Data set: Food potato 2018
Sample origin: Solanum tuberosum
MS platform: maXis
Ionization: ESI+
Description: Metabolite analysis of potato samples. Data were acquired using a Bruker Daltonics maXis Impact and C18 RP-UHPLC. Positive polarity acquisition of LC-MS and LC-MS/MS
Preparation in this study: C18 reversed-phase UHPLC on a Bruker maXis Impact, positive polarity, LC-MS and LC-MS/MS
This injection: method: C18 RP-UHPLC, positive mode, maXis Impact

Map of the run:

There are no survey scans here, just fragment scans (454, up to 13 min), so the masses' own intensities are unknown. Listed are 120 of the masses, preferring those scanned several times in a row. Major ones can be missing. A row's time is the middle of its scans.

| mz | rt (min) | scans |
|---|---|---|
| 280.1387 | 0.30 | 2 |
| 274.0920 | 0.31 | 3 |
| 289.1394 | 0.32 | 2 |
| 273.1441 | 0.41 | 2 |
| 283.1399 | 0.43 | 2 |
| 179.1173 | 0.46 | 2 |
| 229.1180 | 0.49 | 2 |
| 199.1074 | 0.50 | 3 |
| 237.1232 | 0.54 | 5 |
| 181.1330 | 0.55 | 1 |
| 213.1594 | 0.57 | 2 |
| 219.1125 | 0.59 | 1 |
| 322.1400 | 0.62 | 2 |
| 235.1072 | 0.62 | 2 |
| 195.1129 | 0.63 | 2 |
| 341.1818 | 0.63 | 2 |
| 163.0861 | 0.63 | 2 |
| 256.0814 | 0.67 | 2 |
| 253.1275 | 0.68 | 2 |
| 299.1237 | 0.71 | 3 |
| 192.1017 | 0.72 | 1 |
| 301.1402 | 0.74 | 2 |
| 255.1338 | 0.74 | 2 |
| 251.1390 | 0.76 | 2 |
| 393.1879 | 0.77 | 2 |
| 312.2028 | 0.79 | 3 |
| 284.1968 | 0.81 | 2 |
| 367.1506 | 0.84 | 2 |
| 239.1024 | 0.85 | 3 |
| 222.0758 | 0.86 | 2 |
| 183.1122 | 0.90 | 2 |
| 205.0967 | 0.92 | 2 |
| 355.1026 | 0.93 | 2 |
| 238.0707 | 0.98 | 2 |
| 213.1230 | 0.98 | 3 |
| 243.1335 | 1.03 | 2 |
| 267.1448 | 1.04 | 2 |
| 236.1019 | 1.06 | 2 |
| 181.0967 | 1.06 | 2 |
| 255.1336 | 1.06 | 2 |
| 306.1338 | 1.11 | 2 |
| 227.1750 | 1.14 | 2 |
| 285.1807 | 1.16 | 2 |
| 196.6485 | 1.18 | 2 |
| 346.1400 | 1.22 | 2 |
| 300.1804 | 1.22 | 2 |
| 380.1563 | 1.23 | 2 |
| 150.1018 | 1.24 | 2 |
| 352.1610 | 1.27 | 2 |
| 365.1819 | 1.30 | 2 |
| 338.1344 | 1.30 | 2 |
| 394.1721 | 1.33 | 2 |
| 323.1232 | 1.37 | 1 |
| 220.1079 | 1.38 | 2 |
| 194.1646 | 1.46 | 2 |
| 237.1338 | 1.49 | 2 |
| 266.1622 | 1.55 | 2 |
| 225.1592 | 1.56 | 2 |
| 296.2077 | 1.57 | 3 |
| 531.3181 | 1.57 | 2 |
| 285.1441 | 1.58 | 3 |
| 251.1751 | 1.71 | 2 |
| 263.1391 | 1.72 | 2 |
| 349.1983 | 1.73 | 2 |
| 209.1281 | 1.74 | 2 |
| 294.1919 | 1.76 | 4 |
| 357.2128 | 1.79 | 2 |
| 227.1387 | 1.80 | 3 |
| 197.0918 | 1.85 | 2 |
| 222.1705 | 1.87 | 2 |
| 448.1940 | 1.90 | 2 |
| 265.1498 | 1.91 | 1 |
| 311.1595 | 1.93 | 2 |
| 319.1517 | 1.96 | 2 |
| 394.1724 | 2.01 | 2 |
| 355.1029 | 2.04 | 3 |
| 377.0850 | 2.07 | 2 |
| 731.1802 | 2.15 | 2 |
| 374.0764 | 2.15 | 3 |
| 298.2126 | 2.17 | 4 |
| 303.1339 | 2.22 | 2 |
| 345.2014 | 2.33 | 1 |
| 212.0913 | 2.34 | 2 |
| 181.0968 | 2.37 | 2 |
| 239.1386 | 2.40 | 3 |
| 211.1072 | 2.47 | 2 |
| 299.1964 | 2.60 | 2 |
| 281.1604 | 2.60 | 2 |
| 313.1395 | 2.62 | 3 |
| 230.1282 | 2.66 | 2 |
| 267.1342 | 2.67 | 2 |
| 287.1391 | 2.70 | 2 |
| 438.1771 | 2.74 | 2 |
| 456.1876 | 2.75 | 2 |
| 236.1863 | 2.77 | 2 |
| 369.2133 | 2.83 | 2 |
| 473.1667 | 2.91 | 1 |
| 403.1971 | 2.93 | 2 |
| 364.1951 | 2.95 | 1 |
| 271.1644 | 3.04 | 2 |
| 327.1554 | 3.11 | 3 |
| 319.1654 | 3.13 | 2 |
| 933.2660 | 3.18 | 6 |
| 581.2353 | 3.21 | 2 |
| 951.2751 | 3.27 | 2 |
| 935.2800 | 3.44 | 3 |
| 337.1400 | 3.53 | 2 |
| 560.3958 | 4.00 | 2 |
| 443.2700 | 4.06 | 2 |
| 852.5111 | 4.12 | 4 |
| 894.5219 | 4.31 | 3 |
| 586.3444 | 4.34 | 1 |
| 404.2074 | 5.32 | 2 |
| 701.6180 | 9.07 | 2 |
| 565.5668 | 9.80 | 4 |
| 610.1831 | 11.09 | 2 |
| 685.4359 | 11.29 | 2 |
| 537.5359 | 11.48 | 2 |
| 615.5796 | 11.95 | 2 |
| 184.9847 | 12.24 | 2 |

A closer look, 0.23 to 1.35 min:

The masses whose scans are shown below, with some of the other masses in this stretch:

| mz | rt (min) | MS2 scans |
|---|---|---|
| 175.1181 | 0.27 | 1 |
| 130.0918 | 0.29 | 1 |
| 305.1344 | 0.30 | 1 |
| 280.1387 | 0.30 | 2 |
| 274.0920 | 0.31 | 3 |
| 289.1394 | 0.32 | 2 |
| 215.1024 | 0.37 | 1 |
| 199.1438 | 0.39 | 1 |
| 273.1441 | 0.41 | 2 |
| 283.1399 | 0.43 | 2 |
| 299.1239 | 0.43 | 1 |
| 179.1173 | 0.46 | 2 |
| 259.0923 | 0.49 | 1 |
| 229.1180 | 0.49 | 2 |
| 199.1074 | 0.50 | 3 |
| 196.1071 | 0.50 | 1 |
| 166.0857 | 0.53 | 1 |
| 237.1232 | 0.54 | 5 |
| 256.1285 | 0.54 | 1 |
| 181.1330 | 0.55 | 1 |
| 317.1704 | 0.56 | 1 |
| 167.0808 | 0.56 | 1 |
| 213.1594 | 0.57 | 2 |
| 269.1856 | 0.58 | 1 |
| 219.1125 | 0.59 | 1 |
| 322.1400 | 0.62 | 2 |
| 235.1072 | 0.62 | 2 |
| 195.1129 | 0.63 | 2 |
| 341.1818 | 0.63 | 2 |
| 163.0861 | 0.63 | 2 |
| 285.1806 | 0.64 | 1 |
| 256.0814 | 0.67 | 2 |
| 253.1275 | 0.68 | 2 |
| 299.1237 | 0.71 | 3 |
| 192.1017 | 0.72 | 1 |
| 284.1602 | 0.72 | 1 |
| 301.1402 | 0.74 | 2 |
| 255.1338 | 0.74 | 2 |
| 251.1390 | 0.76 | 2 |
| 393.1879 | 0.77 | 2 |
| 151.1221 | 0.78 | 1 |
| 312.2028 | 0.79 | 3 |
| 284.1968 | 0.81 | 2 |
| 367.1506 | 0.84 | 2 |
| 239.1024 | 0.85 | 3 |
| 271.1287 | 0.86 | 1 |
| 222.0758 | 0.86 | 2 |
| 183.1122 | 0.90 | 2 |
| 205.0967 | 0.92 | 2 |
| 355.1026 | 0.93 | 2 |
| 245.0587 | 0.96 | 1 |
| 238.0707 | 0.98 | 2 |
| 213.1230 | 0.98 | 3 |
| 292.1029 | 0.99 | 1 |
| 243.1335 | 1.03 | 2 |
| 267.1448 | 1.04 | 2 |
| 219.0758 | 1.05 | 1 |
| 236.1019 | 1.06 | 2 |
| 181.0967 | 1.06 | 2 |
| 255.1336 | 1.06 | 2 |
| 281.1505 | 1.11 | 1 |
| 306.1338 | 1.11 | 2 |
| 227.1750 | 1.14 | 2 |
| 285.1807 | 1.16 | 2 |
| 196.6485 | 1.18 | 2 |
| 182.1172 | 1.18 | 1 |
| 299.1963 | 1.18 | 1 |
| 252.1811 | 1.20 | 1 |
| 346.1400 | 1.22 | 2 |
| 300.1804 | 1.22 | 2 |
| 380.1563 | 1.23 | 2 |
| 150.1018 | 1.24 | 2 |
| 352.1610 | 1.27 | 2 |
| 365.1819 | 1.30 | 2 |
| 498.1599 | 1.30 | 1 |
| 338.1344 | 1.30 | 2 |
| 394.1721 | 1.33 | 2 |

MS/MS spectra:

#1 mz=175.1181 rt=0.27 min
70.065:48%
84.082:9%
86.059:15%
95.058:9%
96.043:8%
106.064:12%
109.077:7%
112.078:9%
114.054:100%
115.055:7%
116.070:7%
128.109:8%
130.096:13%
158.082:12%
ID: Assigned ions: 114.054 C5H8NO2+, 70.065 C4H8N+. Ion C6H15N4O2+, likely [M+H]+ of C6H14N4O2; structure open. Likely class: Carboxylic acids and derivatives.
Possible structures for C6H14N4O2 [M+H]+ (probability):
  Arginine, NC(N)=NCCCC(N)C(=O)O (0.35)
  other (0.65)

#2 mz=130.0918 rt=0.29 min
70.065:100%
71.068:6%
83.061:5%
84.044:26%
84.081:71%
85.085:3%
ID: Formula: undetermined. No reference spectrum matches.

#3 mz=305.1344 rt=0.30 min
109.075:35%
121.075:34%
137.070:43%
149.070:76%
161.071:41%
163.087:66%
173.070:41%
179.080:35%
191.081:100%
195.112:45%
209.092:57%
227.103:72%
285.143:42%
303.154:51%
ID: Fragments: 227.103 C10H15N2O4+, 191.081 C10H11N2O2+, 163.087 C9H11N2O+, 149.070 C8H9N2O+. Likely Deoxyfructosazine, OCC(O)C(O)Cc1cnc(C(O)C(O)C(O)CO)cn1 or a close isomer (C12H20N2O7, [M+H]+). Likely class: Diazines.
Possible structures for C12H20N2O7 [M+H]+ (probability):
  Deoxyfructosazine, OCC(O)C(O)Cc1cnc(C(O)C(O)C(O)CO)cn1 (0.18)
  OCC(O)C(O)Cc1cncc(C(O)C(O)C(O)CO)n1 (0.12)
  other (0.70)

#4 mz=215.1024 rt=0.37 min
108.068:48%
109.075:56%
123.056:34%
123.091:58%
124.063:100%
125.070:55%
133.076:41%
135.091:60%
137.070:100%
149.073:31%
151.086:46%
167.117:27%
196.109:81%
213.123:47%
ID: Peaks explained: 151.086 C8H11N2O+, 137.070 C7H9N2O+, 133.076 C8H9N2+, 125.070 C6H9N2O+, 123.091 C7H11N2+, 109.075 C6H9N2+. Ion C9H15N2O4+, likely [M+H]+ of C9H14N2O4; structure open. Likely class: Diazines.
Possible structures for C9H14N2O4 [M+H]+ (probability):
  1-(5-methylpyrazin-2-yl)butane-1,2,3,4-tetrol, Cc1cnc(C(O)C(O)C(O)CO)cn1 (0.05)
  1-(6-methylpyrazin-2-yl)butane-1,2,3,4-tetrol, Cc1cncc(C(O)C(O)C(O)CO)n1 (0.05)
  other (0.90)

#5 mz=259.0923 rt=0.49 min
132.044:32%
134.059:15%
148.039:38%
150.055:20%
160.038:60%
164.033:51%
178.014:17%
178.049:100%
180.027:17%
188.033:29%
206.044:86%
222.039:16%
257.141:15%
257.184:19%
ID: Assigned ions: 206.044 C10H8NO4+, 178.049 C9H8NO3+. Ion formula C10H15N2O6+; adduct and structure open.

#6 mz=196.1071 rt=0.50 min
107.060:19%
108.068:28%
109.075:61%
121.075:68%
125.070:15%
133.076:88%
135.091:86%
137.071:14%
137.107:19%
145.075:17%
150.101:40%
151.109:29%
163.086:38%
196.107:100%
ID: Fragments: 150.101 C8H12N3+, 133.076 C8H9N2+, 121.075 C7H9N2+, 109.075 C6H9N2+. The ion is best explained as C9H14N3O2+.

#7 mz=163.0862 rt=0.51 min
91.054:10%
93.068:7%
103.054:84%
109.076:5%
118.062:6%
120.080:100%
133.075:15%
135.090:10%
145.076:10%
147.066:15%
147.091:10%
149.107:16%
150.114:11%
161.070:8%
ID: Assigned product ions: 120.080 C8H10N+, 103.054 C8H7+. Ion formula C9H11N2O+; adduct and structure open. Possibly formed in the source.

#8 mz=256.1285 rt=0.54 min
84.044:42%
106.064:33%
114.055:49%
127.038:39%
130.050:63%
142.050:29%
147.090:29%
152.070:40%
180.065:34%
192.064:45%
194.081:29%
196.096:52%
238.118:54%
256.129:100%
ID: Fragments: 238.118 C11H16N3O3+, 196.096 C10H14NO3+, 192.064 C10H10NO3+, 130.050 C5H8NO3+, 114.055 C5H8NO2+, 84.044 C4H6NO+. Best formula C11H17N3O4 as [M+H]+; not identified further.

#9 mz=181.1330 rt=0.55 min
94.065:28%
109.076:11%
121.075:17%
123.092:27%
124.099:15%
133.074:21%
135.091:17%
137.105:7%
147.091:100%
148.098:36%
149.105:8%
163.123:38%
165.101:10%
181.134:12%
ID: Fragments: 163.123 C10H15N2+, 133.074 C8H9N2+, 123.092 C7H11N2+, 121.075 C7H9N2+, 109.076 C6H9N2+, 94.065 C6H8N+. Ion C10H17N2O+, likely [M+H]+ of C10H16N2O; structure open.

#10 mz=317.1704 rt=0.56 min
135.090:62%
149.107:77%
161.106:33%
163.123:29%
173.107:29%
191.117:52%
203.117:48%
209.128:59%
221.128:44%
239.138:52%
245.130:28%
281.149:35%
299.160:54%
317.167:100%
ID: Peaks explained: 299.160 C14H23N2O5+, 239.138 C12H19N2O3+, 209.128 C11H17N2O2+, 203.117 C12H15N2O+, 191.117 C11H15N2O+, 149.107 C9H13N2+. Ion C14H25N2O6+, likely [M+H]+ of C14H24N2O6; structure open. Likely class: Diazines.
Possible structures for C14H24N2O6 [M+H]+ (probability):
  CC(c1cnc(C(C)C(O)C(O)CO)cn1)C(O)C(O)CO (0.17)
  other (0.83)

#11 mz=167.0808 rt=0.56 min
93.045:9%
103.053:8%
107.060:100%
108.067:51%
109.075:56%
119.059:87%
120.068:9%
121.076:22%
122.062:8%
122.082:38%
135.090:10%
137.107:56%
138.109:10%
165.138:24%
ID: Fragment formulas: 121.076 C7H9N2+, 119.059 C7H7N2+, 109.075 C6H9N2+, 107.060 C6H7N2+, 93.045 C5H5N2+. Ion C8H11N2O2+, likely [M+H]+ of C8H10N2O2; structure open.
Possible structures for C8H10N2O2 [M+H]+ (probability):
  [(7S)-7,8-dihydro-5H-pyrano[3,4-b]pyrazin-7-yl]methanol, OCC1Cc2nccnc2CO1 (0.24)
  5,7,8,9-tetrahydrooxepino[3,4-b]pyrazin-8-ol, OC1COCc2nccnc2C1 (0.21)
  other (0.55)

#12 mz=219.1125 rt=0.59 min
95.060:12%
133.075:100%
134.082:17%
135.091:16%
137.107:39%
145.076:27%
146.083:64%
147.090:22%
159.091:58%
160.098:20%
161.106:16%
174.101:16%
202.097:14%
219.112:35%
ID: Ion formula C12H15N2O2+; adduct and structure open.

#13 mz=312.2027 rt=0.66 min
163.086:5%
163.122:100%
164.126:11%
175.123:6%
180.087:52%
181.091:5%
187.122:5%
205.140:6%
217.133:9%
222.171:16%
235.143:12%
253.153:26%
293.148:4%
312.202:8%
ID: Assigned product ions: 180.087 C7H10N5O+, 163.122 C10H15N2+. Formula only (level 4): C14H25N5O3, [M+H]+.

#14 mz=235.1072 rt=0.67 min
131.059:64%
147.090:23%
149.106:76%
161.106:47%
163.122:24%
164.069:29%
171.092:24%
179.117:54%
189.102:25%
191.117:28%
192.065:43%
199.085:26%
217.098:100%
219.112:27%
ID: Fragments: 217.098 C12H13N2O2+, 149.106 C9H13N2+. Ion C12H15N2O3+, likely [M+H]+ of C12H14N2O3; structure open.

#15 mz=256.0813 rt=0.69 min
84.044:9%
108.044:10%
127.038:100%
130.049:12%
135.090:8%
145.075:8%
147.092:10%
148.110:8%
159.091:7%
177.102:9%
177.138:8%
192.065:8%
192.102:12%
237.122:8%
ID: Assigned product ions: 130.049 C5H8NO3+, 127.038 C6H7O3+, 108.044 C6H6NO+. Ion formula C11H14NO6+; adduct and structure open.

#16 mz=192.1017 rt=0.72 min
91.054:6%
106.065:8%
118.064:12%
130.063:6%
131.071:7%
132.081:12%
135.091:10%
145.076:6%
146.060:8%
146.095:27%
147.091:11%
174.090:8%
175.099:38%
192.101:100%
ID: Peaks explained: 146.095 C10H12N+, 132.081 C9H10N+. Ion formula C11H14NO2+; adduct and structure open.

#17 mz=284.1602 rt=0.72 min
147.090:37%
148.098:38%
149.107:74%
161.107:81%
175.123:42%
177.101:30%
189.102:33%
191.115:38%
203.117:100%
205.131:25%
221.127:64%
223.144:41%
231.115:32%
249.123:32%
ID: Peaks explained: 221.127 C12H17N2O2+, 203.117 C12H15N2O+, 161.107 C10H13N2+, 149.107 C9H13N2+. Ion formula C13H22N3O4+; adduct and structure open.

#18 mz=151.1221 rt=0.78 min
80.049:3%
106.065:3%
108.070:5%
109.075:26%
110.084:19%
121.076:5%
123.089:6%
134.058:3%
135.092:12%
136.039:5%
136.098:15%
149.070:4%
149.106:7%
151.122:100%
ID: Ion C9H15N2+, likely [M+H]+ of C9H14N2; structure open.

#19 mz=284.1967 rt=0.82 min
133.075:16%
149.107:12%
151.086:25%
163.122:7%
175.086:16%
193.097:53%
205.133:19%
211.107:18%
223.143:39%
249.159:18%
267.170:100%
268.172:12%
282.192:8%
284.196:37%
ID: Peaks explained: 267.170 C14H23N2O3+, 223.143 C12H19N2O2+. Tentative composition C14H26N3O3+.

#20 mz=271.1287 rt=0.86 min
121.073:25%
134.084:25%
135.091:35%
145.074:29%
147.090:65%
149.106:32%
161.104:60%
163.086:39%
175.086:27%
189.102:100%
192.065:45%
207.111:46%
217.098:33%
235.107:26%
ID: Fragments: 207.111 C11H15N2O2+, 192.065 C10H10NO3+, 189.102 C11H13N2O+, 163.086 C9H11N2O+. Ion C12H19N2O5+, likely [M+H]+ of C12H18N2O5; structure open.

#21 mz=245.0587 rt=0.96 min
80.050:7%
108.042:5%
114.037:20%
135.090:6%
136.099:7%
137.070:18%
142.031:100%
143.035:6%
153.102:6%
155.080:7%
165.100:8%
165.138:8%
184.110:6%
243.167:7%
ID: Fragment formulas: 165.100 C9H13N2O+, 155.080 C7H11N2O2+, 142.031 C6H8NOS+, 137.070 C7H9N2O+, 114.037 C5H8NS+, 80.050 C5H6N+. Ion C9H13N2O4S+, likely [M+H]+ of C9H12N2O4S; structure open. Likely class: Carboxylic acids and derivatives.

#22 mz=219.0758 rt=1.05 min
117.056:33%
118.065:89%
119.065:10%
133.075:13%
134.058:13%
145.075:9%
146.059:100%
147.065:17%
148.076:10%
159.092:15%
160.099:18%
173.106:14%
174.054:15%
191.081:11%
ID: Fragment formulas: 191.081 C10H11N2O2+, 174.054 C10H8NO2+, 148.076 C9H10NO+, 146.059 C9H8NO+, 133.075 C8H9N2+, 118.065 C8H8N+. Ion C11H11N2O3+, likely [M+H]+ of C11H10N2O3; structure open.

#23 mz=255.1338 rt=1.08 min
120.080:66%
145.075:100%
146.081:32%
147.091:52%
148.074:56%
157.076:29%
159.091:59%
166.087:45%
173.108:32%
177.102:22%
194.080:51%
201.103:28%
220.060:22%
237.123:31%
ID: Assigned ions: 145.075 C9H9N2+, 120.080 C8H10N+. Ion C12H19N2O4+, likely [M+H]+ of C12H18N2O4; structure open.

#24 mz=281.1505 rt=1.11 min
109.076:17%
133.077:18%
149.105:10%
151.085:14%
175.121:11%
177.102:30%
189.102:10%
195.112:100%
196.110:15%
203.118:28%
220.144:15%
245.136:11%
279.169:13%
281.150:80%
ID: Tentative composition C14H21N2O4+.

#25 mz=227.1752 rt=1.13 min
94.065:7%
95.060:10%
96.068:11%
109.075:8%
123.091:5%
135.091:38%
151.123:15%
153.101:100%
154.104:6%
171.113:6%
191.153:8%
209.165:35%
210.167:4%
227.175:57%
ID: Assigned ions: 209.165 C12H21N2O+, 191.153 C12H19N2+, 153.101 C8H13N2O+, 151.123 C9H15N2+, 109.075 C6H9N2+, 95.060 C5H7N2+. Ion C12H23N2O2+, likely [M+H]+ of C12H22N2O2; structure open. Likely class: Azoles.

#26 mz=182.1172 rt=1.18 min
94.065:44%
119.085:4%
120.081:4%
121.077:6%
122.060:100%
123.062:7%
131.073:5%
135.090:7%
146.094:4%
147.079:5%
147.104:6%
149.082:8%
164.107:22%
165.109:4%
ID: Fragments: 122.060 C7H8NO+, 94.065 C6H8N+. Ion C10H16NO2+, likely [M+H]+ of C10H15NO2; structure open.

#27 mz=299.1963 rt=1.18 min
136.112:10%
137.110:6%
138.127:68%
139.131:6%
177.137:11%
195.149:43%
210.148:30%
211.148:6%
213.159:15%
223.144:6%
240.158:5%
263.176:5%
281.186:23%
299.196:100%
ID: Fragments: 195.149 C11H19N2O+, 138.127 C9H16N+. Tentative composition C15H27N2O4+.

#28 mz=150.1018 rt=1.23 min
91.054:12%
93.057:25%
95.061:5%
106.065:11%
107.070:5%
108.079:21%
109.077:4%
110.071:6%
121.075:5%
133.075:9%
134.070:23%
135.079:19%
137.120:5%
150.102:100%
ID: Fragment formulas: 134.070 C7H8N3+, 133.075 C8H9N2+, 110.071 C5H8N3+, 108.079 C7H10N+, 106.065 C7H8N+, 91.054 C7H7+. Ion formula C8H12N3+; adduct and structure open.

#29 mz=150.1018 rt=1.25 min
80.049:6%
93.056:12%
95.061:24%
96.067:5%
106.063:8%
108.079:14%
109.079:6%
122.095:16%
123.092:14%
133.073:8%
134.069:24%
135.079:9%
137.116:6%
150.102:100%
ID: Fragment formulas: 134.069 C7H8N3+, 123.092 C7H11N2+, 108.079 C7H10N+, 106.063 C7H8N+, 95.061 C5H7N2+, 80.049 C5H6N+. Ion formula C8H12N3+; adduct and structure open.

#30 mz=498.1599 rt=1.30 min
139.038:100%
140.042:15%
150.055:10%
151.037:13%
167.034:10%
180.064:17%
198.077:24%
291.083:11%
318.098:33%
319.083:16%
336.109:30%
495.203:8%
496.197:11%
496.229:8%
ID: Losses from the precursor: C6H10O5 to 336.109, C6H12O6 to 318.098. Fragment formulas: 318.098 C16H16NO6+, 291.083 C15H15O6+, 198.077 C9H12NO4+, 180.064 C9H10NO3+, 151.037 C8H7O3+, 139.038 C7H7O3+. Ion C22H28NO12+, likely [M+H]+ of C22H27NO12; structure open. Likely class: Flavonoids.

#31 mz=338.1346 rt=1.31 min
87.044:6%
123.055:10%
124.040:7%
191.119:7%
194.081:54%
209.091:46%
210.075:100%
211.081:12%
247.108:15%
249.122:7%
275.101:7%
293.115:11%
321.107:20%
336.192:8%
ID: Assigned ions: 210.075 C10H12NO4+, 209.091 C10H13N2O3+, 194.081 C10H12NO3+. Ion formula C15H20N3O6+; adduct and structure open. Likely class: Carboxylic acids and derivatives.

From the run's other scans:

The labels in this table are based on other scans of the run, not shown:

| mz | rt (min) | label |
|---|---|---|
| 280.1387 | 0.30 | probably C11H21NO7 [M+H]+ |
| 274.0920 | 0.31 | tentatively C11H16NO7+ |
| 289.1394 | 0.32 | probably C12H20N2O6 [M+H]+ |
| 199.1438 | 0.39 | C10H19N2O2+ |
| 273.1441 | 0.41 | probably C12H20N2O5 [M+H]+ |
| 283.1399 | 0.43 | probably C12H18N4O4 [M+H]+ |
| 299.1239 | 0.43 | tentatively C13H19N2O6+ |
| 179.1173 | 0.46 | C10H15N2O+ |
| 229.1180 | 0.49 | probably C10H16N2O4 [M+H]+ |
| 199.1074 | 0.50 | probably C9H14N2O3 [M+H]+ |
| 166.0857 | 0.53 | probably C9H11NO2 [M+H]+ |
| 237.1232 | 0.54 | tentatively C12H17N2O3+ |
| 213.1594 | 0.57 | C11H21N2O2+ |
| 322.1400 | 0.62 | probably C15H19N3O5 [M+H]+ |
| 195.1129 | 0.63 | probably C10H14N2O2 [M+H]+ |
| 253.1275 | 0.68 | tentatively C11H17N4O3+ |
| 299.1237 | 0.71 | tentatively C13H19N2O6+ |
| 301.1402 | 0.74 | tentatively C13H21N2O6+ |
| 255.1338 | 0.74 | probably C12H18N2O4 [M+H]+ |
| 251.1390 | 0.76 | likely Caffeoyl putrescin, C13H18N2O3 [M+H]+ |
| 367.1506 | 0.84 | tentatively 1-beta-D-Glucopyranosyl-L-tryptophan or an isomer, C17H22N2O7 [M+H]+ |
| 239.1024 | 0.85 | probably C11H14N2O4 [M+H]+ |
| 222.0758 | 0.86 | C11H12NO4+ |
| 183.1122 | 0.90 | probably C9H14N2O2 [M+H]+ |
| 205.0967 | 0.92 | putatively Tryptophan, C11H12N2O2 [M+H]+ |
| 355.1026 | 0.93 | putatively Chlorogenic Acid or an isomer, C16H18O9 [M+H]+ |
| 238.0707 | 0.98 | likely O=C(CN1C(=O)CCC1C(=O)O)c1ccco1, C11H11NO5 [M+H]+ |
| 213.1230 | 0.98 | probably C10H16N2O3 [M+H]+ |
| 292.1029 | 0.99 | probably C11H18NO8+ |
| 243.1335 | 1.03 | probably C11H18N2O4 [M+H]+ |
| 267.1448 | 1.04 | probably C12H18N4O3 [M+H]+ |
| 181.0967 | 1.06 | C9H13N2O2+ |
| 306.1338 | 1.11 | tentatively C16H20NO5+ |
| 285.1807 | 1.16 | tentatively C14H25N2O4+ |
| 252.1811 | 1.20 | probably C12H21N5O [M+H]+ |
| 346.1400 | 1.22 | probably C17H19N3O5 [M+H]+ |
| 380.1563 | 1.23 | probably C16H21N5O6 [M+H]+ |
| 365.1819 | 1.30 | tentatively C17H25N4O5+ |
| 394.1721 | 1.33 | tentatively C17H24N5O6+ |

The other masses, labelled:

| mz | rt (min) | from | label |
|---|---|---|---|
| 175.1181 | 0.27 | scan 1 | probably C6H14N4O2 [M+H]+ |
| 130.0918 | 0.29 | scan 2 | unknown |
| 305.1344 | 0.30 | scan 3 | likely Deoxyfructosazine or an isomer, C12H20N2O7 [M+H]+ |
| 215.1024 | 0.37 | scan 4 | probably C9H14N2O4 [M+H]+ |
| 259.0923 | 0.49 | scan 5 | C10H15N2O6+ |
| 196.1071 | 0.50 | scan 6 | C9H14N3O2+ |
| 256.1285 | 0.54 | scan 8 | probably C11H17N3O4 [M+H]+ |
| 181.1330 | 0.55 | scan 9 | probably C10H16N2O [M+H]+ |
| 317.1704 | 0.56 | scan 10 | probably C14H24N2O6 [M+H]+ |
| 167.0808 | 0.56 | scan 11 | probably C8H10N2O2 [M+H]+ |
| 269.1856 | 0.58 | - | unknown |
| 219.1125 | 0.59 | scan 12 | C12H15N2O2+ |
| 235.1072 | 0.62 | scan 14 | probably C12H14N2O3 [M+H]+ |
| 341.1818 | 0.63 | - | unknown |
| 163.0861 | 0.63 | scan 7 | C9H11N2O+ |
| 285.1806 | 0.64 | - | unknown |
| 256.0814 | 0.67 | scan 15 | C11H14NO6+ |
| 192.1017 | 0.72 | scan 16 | C11H14NO2+ |
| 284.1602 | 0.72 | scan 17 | C13H22N3O4+ |
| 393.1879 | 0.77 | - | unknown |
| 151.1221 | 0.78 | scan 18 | probably C9H14N2 [M+H]+ |
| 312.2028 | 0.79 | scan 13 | probably C14H25N5O3 [M+H]+ |
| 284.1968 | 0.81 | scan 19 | tentatively C14H26N3O3+ |
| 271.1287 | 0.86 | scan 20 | probably C12H18N2O5 [M+H]+ |
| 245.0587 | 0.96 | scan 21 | probably C9H12N2O4S [M+H]+ |
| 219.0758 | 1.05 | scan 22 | probably C11H10N2O3 [M+H]+ |
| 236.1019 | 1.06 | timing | probably [M+NH4]+ of the molecule that gives 219.0758 (C11H10N2O3) |
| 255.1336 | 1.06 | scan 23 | probably C12H18N2O4 [M+H]+ |
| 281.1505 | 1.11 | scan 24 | tentatively C14H21N2O4+ |
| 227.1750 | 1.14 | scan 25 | probably C12H22N2O2 [M+H]+ |
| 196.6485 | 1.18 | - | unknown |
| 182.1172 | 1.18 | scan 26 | probably C10H15NO2 [M+H]+ |
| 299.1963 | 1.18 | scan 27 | tentatively C15H27N2O4+ |
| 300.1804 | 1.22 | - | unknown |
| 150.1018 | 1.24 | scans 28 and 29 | C8H12N3+ |
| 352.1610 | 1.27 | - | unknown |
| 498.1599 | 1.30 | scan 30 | probably C22H27NO12 [M+H]+ |
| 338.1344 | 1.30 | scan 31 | C15H20N3O6+ |

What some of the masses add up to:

- At 1.05 min, 2 masses probably come from one molecule, C11H10N2O3: 219.0758 [M+H]+ and 236.1019 [M+NH4]+.